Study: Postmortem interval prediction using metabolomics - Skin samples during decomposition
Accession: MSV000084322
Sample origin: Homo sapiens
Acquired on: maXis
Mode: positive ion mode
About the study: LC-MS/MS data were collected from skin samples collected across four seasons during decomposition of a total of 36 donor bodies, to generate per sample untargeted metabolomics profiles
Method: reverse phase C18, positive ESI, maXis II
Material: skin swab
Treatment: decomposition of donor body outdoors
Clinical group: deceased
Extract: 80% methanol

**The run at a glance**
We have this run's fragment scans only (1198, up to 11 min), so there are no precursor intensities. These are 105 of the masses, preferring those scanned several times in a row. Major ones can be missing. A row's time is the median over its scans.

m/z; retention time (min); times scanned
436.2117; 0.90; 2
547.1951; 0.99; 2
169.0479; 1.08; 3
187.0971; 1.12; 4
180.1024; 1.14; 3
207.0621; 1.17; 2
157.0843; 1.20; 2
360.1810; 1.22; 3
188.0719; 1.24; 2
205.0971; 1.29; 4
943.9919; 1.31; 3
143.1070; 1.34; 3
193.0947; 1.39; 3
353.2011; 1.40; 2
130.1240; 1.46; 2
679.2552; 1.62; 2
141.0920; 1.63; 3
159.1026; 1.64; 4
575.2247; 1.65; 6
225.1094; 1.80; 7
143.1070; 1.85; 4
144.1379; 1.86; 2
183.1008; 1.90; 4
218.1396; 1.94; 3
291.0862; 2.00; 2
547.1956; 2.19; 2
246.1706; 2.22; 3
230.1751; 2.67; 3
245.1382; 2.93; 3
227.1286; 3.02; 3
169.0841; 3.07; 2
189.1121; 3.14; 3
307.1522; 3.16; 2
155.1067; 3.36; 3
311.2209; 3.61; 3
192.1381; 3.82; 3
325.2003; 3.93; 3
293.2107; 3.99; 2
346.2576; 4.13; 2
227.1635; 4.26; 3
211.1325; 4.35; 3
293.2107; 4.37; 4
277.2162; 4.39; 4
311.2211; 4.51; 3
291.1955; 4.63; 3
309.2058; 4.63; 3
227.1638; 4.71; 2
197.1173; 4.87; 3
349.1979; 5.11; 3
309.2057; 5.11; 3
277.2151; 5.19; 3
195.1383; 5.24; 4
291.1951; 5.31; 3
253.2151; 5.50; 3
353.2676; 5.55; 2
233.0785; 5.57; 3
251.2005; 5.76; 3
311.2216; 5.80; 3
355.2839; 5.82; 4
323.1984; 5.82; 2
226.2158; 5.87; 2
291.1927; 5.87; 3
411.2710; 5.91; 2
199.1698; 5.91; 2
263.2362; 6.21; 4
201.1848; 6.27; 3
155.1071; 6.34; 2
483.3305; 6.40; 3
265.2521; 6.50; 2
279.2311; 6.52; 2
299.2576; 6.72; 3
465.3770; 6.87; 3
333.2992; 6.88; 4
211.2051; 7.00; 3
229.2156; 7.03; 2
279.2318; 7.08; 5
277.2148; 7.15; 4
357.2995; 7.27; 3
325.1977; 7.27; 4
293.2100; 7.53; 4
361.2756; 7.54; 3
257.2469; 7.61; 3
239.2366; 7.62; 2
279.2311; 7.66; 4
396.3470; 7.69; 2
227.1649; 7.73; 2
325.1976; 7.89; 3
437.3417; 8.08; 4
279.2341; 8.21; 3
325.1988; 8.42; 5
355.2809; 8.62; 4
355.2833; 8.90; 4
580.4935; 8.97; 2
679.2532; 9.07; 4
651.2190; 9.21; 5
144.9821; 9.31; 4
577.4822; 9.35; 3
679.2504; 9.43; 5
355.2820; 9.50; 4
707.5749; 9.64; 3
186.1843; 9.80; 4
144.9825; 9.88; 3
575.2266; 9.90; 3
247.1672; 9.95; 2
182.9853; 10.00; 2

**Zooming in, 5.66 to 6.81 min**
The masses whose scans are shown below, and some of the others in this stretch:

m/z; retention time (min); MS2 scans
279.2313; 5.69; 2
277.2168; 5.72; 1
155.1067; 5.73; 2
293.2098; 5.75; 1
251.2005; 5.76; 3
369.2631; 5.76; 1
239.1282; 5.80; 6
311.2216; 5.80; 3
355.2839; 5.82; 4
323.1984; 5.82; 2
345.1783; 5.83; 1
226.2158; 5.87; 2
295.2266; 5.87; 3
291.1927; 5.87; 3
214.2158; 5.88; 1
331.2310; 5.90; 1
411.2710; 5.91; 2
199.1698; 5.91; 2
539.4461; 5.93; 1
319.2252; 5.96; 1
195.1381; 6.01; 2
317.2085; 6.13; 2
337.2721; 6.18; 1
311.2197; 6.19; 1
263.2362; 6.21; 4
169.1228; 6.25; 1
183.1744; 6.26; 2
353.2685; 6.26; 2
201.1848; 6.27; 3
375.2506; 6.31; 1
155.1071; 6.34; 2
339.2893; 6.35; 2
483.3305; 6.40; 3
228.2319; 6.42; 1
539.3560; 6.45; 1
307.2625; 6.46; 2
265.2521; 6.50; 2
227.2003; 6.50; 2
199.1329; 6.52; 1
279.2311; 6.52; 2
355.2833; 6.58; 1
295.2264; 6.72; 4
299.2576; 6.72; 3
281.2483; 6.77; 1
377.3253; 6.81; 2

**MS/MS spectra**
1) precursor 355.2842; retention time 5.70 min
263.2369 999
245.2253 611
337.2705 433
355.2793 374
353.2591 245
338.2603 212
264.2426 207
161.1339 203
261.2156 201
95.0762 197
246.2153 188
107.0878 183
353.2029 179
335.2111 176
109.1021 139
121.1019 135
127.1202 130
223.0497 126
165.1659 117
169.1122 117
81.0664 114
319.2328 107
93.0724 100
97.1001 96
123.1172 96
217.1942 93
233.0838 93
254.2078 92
Likely the lipid MG 18:2 (C21H38O4, [M+H]+). Estimated probability 0.74.
Annotated peaks:
337.2705 C21H37O3+ (loss of H2O)
263.2369 C18H31O+ (loss of C3H8O3)
245.2253 C18H29+
161.1339 C12H17+
123.1172 C9H15+
121.1019 C9H13+
109.1021 C8H13+
97.1001 C7H13+

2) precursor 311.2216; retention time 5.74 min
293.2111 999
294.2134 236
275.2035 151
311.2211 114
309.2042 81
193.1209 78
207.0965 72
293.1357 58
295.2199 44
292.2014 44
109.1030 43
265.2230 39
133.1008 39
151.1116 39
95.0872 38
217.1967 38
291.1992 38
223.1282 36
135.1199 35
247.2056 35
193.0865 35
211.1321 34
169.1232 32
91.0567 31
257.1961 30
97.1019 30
Ion formula C18H31O4+; adduct and structure open. Estimated probability 0.98.
Annotated peaks:
311.2211 C18H31O4+ (precursor)
293.2111 C18H29O3+ (loss of H2O)
275.2035 C18H27O2+ (loss of 2 H2O)
193.1209 C12H17O2+
109.1030 C8H13+

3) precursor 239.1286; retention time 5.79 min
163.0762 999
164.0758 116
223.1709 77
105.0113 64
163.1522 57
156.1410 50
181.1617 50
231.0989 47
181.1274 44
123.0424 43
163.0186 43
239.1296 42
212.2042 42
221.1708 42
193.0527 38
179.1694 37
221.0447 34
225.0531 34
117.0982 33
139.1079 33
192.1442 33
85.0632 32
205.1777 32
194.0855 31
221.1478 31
C13H19O4+; most likely C13H18O4 as [M+H]+. No structure assigned. Estimated probability 0.93. Likely class: Benzene and substituted derivatives. A better scan would help confirm this.
Annotated peaks:
239.1296 C13H19O4+ (precursor)
163.0762 C10H11O2+ (loss of C3H8O2)
123.0424 C7H7O2+

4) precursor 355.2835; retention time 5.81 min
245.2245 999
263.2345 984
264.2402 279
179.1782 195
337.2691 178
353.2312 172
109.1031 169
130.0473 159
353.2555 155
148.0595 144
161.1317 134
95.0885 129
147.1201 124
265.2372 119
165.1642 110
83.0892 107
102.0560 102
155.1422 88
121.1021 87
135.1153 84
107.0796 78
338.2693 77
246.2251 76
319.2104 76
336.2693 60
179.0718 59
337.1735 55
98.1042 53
Tentatively the lipid MG 18:2 (C21H38O4, [M+H]+). Estimated probability 0.64.
Annotated peaks:
263.2345 C18H31O+ (loss of C3H8O3)
245.2245 C18H29+
179.1782 C13H23+
165.1642 C12H21+
161.1317 C12H17+
155.1422 C10H19O+
135.1153 C10H15+
121.1021 C9H13+

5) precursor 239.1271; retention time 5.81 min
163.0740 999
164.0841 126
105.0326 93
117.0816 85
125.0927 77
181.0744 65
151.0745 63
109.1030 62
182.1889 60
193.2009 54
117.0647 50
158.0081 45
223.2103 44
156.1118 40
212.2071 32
C13H19O4+; most likely C13H18O4 as [M+H]+. No structure assigned. A better scan would help confirm this. Estimated probability 0.93.
Annotated peaks:
163.0740 C10H11O2+ (loss of C3H8O2)
151.0745 C9H11O2+ (loss of C4H8O2)
109.1030 C8H13+
105.0326 C7H5O+
Candidates for C13H18O4 [M+H]+, with the chance of each:
1-(2-hydroxypropoxy)propan-2-yl benzoate, CC(O)COCC(C)OC(=O)c1ccccc1: 17%
1-(1-hydroxypropan-2-yloxy)propan-2-yl benzoate, CC(CO)OCC(C)OC(=O)c1ccccc1: 8%
2-(2-hydroxypropoxy)propyl benzoate, CC(O)COC(C)COC(=O)c1ccccc1: 8%
3-(3-hydroxypropoxy)propyl benzoate, O=C(OCCCOCCCO)c1ccccc1: 5%
2-(1-hydroxypropan-2-yloxy)propyl benzoate, CC(CO)OC(C)COC(=O)c1ccccc1: 4%
none of these: 58%

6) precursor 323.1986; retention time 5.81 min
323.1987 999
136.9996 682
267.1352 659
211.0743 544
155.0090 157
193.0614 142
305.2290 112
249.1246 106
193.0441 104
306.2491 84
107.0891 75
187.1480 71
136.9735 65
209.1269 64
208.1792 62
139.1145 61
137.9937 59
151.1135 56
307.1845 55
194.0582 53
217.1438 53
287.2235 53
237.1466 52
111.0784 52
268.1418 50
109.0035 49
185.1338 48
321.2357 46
Best ion formula, uncertain: C15H32O5P+. Estimated probability 0.66.
Annotated peaks:
267.1352 C11H24O5P+ (loss of C4H8)
249.1246 C11H22O4P+ (loss of C4H10O)
211.0743 C7H16O5P+
193.0614 C7H14O4P+
187.1480 C14H19+
185.1338 C14H17+
155.0090 C3H8O5P+
151.1135 C10H15O+
136.9996 C3H6O4P+
109.0035 C2H6O3P+
Candidates for C15H31O5P [M+H]+, with the chance of each:
butyl 3-dibutoxyphosphorylpropanoate, CCCCOC(=O)CCP(=O)(OCCCC)OCCCC: 42%
butyl 2-dibutoxyphosphorylpropanoate, CCCCOC(=O)C(C)P(=O)(OCCCC)OCCCC: 7%
none of these: 51%

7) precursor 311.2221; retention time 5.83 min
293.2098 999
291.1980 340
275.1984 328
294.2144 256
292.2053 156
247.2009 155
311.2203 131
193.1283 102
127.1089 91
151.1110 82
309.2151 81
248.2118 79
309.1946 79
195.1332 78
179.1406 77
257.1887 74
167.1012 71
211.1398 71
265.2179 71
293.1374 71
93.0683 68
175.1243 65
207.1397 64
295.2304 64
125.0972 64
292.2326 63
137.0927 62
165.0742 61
C18H31O4+; most likely C18H30O4 as [M+H]+. No structure assigned. Estimated probability 0.73.
Annotated peaks:
311.2203 C18H31O4+ (precursor)
293.2098 C18H29O3+ (loss of H2O)
275.1984 C18H27O2+ (loss of 2 H2O)
265.2179 C17H29O2+ (loss of CH2O2)
257.1887 C18H25O+ (loss of 3 H2O)
207.1397 C13H19O2+
151.1110 C10H15O+
125.0972 C8H13O+
93.0683 C7H9+

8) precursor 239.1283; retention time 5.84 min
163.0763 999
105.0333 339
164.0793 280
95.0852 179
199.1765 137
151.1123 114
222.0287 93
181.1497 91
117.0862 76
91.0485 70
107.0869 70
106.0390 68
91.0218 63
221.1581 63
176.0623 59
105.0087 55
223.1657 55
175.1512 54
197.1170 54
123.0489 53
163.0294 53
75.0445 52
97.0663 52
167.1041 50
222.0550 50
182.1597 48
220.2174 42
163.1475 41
Best ion formula, uncertain: C13H19O4+. Estimated probability 0.57.
Annotated peaks:
197.1170 C11H17O3+ (loss of C2H2O)
163.0763 C10H11O2+ (loss of C3H8O2)
151.1123 C10H15O+ (loss of C3H4O3)
107.0869 C8H11+
105.0333 C7H5O+
97.0663 C6H9O+
95.0852 C7H11+
75.0445 C3H7O2+
Candidates for C13H18O4 [M+H]+, with the chance of each:
1-(2-hydroxypropoxy)propan-2-yl benzoate, CC(O)COCC(C)OC(=O)c1ccccc1: 29%
1-(1-hydroxypropan-2-yloxy)propan-2-yl benzoate, CC(CO)OCC(C)OC(=O)c1ccccc1: 4%
none of these: 67%

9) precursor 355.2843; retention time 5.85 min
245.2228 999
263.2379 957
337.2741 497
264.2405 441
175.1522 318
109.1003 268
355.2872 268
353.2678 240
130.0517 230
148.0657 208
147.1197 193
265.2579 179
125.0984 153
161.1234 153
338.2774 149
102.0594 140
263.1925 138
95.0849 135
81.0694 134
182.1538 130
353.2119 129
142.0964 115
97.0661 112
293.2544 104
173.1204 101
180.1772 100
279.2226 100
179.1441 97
Ion formula C21H39O4+; adduct and structure open. Some main peaks are unassigned, so the spectrum may be mixed.

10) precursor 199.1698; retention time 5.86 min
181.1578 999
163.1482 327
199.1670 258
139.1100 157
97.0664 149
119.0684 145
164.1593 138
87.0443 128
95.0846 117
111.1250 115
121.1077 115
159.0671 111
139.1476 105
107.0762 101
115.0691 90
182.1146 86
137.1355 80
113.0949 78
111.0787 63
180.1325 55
Tentatively 5-Dodecanolide, CCCCCCCC1CCCC(=O)O1 or a related isomer (C12H22O2, [M+H]+). Estimated probability 0.62. Likely class: Lactones.
Annotated peaks:
199.1670 C12H23O2+ (precursor)
181.1578 C12H21O+ (loss of H2O)
163.1482 C12H19+ (loss of 2 H2O)
139.1476 C10H19+ (loss of C2H4O2)
113.0949 C7H13O+ (loss of C5H10O)
111.0787 C7H11O+ (loss of C5H12O)
97.0664 C6H9O+
95.0846 C7H11+
87.0443 C4H7O2+
Candidates for C12H22O2 [M+H]+, with the chance of each:
5-Dodecanolide, CCCCCCCC1CCCC(=O)O1: 17%
3,5-dibutyloxolan-2-one, CCCCC1CC(CCCC)C(=O)O1: 4%
6-hexyl-4-methyloxan-2-one, CCCCCCC1CC(C)CC(=O)O1: 4%
none of these: 75%

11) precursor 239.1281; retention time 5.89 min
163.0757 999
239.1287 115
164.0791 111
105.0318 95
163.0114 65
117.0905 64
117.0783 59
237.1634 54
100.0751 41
C13H19O4+; most likely C13H18O4 as [M+H]+. No structure assigned. Estimated probability 0.97. Likely class: Benzene and substituted derivatives.
Annotated peaks:
239.1287 C13H19O4+ (precursor)
163.0757 C10H11O2+ (loss of C3H8O2)
117.0905 C6H13O2+
105.0318 C7H5O+

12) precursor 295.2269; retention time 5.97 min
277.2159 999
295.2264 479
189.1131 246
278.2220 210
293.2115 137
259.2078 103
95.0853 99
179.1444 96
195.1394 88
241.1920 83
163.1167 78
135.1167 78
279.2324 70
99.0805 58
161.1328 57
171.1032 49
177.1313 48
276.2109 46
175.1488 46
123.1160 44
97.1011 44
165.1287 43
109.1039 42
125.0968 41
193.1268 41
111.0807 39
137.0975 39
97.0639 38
Ion formula C18H31O3+; adduct and structure open. Estimated probability 1.00.
Annotated peaks:
295.2264 C18H31O3+ (precursor)
277.2159 C18H29O2+ (loss of H2O)
259.2078 C18H27O+ (loss of 2 H2O)
195.1394 C12H19O2+
179.1444 C12H19O+
175.1488 C13H19+
171.1032 C9H15O3+
165.1287 C11H17O+
161.1328 C12H17+
135.1167 C10H15+
125.0968 C8H13O+
123.1160 C9H15+
99.0805 C6H11O+
97.1011 C7H13+
95.0853 C7H11+

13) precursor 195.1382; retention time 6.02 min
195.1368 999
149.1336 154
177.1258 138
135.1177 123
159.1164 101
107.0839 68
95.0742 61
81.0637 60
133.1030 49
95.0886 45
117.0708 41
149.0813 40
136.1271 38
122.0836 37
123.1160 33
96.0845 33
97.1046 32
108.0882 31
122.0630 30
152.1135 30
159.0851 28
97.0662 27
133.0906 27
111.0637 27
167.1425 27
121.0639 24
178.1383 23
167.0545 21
Ion formula C12H19O2+; adduct and structure open. Estimated probability 0.99.
Annotated peaks:
195.1368 C12H19O2+ (precursor)
177.1258 C12H17O+ (loss of H2O)
167.1425 C11H19O+ (loss of CO)
159.1164 C12H15+ (loss of 2 H2O)
149.1336 C11H17+ (loss of CH2O2)
135.1177 C10H15+ (loss of C2H4O2)
133.1030 C10H13+ (loss of C2H6O2)
123.1160 C9H15+ (loss of C3H4O2)
121.0639 C8H9O+ (loss of C4H10O)
117.0708 C9H9+
107.0839 C8H11+ (loss of C4H8O2)
97.0662 C6H9O+ (loss of C6H10O)

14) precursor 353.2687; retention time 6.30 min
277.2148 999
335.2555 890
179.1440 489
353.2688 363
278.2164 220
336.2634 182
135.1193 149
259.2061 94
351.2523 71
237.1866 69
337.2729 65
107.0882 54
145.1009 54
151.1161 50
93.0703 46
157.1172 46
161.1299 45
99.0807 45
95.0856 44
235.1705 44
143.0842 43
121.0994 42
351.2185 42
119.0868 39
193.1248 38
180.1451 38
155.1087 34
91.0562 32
C21H37O4+; most likely C21H36O4 as [M+H]+. No structure assigned. Estimated probability 0.95.
Annotated peaks:
353.2688 C21H37O4+ (precursor)
335.2555 C21H35O3+ (loss of H2O)
277.2148 C18H29O2+ (loss of C3H8O2)
259.2061 C18H27O+
237.1866 C15H25O2+
235.1705 C15H23O2+
179.1440 C12H19O+
145.1009 C11H13+
143.0842 C11H11+
99.0807 C6H11O+
95.0856 C7H11+
93.0703 C7H9+

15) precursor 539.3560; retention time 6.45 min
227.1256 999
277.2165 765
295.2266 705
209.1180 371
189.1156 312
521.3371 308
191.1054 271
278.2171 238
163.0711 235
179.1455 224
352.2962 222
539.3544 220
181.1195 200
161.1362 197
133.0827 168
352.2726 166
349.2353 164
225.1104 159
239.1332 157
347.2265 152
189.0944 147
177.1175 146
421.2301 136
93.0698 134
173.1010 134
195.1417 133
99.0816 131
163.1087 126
Best ion formula, uncertain: C30H51O8+. This spectrum alone may not be enough to confirm it. Estimated probability 0.54.
Annotated peaks:
539.3544 C30H51O8+ (precursor)
349.2353 C21H33O4+
295.2266 C18H31O3+
277.2165 C18H29O2+
227.1256 C12H19O4+
225.1104 C12H17O4+
209.1180 C12H17O3+
191.1054 C12H15O2+
99.0816 C6H11O+
93.0698 C7H9+

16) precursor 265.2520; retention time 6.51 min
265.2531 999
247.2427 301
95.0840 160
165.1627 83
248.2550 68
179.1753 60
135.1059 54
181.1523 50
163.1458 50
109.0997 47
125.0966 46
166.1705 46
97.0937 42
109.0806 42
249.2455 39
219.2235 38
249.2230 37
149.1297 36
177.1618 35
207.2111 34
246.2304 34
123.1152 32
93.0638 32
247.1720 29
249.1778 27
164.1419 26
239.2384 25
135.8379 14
Ion formula C18H33O+; adduct and structure open. Estimated probability 0.99.
Annotated peaks:
265.2531 C18H33O+ (precursor)
249.2230 C17H29O+ (loss of CH4)
247.2427 C18H31+ (loss of H2O)
239.2384 C16H31O+ (loss of C2H2)
207.2111 C15H27+ (loss of C3H6O)
165.1627 C12H21+
125.0966 C8H13O+
123.1152 C9H15+
109.0997 C8H13+
95.0840 C7H11+

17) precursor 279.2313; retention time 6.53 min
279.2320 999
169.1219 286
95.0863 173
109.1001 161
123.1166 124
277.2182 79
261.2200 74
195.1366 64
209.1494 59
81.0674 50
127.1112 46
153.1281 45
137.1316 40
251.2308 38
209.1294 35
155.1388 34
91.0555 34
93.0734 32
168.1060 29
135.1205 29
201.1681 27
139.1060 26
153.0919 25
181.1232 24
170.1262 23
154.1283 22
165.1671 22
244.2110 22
Ion formula C18H31O2+; adduct and structure open. Estimated probability 0.99.
Annotated peaks:
279.2320 C18H31O2+ (precursor)
261.2200 C18H29O+ (loss of H2O)
195.1366 C12H19O2+ (loss of C6H12)
181.1232 C11H17O2+ (loss of C7H14)
169.1219 C10H17O2+
153.1281 C10H17O+
153.0919 C9H13O2+
137.1316 C10H17+
127.1112 C8H15O+
123.1166 C9H15+
109.1001 C8H13+
95.0863 C7H11+
91.0555 C7H7+

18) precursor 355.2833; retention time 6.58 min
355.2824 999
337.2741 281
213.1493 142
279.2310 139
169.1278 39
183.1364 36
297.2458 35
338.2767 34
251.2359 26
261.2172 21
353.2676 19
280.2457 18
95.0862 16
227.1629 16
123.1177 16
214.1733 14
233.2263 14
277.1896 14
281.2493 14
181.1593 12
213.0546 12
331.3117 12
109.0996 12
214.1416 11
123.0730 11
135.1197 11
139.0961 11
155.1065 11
Best ion formula, uncertain: C21H39O4+. Estimated probability 0.57.
Annotated peaks:
355.2824 C21H39O4+ (precursor)
337.2741 C21H37O3+ (loss of H2O)
297.2458 C18H33O3+ (loss of C3H6O)
281.2493 C18H33O2+ (loss of C3H6O2)
279.2310 C18H31O2+ (loss of C3H8O2)
251.2359 C17H31O+
233.2263 C17H29+
227.1629 C13H23O3+
213.1493 C12H21O3+
183.1364 C11H19O2+
181.1593 C12H21O+
155.1065 C9H15O2+
123.1177 C9H15+
109.0996 C8H13+
95.0862 C7H11+

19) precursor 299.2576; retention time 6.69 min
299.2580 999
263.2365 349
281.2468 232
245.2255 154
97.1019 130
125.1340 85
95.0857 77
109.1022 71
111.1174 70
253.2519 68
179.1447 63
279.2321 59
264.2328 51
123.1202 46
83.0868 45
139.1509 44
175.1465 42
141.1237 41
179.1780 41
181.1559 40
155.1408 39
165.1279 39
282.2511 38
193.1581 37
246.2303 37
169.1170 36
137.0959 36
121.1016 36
Ion formula C18H35O3+; adduct and structure open. Estimated probability 1.00.
Annotated peaks:
299.2580 C18H35O3+ (precursor)
281.2468 C18H33O2+ (loss of H2O)
263.2365 C18H31O+ (loss of 2 H2O)
253.2519 C17H33O+ (loss of CH2O2)
245.2255 C18H29+ (loss of 3 H2O)
179.1780 C13H23+
137.0959 C9H13O+
125.1340 C9H17+
121.1016 C9H13+
111.1174 C8H15+
109.1022 C8H13+
97.1019 C7H13+
95.0857 C7H11+
83.0868 C6H11+

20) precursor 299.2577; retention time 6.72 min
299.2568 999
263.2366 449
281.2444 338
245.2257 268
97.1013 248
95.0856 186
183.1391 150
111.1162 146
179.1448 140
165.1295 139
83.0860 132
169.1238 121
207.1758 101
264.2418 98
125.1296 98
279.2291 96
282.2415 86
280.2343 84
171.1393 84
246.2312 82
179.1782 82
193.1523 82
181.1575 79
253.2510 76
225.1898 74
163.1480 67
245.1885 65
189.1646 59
Ion formula C18H35O3+; adduct and structure open. Estimated probability 0.95.
Annotated peaks:
299.2568 C18H35O3+ (precursor)
263.2366 C18H31O+ (loss of 2 H2O)
253.2510 C17H33O+ (loss of CH2O2)
245.2257 C18H29+ (loss of 3 H2O)
183.1391 C11H19O2+
181.1575 C12H21O+
179.1782 C13H23+
171.1393 C10H19O2+
169.1238 C10H17O2+
163.1480 C12H19+
111.1162 C8H15+
97.1013 C7H13+
95.0856 C7H11+
83.0860 C6H11+

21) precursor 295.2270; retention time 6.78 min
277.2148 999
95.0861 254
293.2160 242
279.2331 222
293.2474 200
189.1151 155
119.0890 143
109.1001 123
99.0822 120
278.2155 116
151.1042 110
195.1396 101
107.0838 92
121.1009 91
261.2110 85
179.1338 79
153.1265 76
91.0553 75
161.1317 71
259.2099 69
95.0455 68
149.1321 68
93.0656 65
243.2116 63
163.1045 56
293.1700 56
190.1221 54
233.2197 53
Ion formula C18H31O3+; adduct and structure open. Estimated probability 0.98.
Annotated peaks:
277.2148 C18H29O2+ (loss of H2O)
195.1396 C12H19O2+
161.1317 C12H17+
153.1265 C10H17O+
149.1321 C11H17+
121.1009 C9H13+
109.1001 C8H13+
99.0822 C6H11O+
95.0861 C7H11+
91.0553 C7H7+

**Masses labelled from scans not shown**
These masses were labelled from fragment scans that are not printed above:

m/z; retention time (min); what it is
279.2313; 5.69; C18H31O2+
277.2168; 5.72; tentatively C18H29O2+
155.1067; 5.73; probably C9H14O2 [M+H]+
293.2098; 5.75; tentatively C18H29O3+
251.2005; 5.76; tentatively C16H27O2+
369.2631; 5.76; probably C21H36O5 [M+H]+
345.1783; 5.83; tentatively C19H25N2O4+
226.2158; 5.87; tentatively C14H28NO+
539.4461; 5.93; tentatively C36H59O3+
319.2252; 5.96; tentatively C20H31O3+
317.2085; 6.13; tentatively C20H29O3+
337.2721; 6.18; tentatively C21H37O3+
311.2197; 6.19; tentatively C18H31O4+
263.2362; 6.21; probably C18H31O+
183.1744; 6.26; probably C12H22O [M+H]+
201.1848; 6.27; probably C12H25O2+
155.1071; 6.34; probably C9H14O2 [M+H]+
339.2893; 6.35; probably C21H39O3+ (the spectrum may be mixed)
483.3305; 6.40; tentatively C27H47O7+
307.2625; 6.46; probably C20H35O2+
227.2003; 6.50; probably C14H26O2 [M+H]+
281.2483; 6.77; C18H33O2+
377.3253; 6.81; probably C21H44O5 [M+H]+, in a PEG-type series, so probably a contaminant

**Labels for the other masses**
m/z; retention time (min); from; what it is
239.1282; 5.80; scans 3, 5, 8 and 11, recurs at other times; probably C13H18O4 [M+H]+ (perhaps background, or a peak's tail)
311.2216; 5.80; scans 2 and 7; probably C18H30O4 [M+H]+
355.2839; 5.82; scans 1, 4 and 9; likely MG 18:2, C21H38O4 [M+H]+
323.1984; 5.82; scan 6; tentatively C15H32O5P+
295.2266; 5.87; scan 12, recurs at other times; C18H31O3+ (perhaps background, or a peak's tail)
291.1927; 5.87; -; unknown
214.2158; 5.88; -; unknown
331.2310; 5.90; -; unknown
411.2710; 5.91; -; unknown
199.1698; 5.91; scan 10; tentatively 5-Dodecanolide or an isomer, C12H22O2 [M+H]+
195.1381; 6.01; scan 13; C12H19O2+
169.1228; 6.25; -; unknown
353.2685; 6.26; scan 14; probably C21H36O4 [M+H]+
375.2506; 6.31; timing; probably [M+Na]+ of the molecule that gives 353.2685 (C21H36O4)
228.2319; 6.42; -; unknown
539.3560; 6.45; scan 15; tentatively C30H51O8+
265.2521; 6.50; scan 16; C18H33O+
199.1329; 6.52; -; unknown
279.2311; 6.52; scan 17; C18H31O2+
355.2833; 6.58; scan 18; tentatively C21H39O4+
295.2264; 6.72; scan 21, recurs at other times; C18H31O3+ (perhaps background, or a peak's tail)
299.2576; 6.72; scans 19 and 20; C18H35O3+

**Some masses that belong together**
- At 6.26 min, 2 masses probably come from one molecule, C21H36O4: 353.2685 [M+H]+ and 375.2506 [M+Na]+.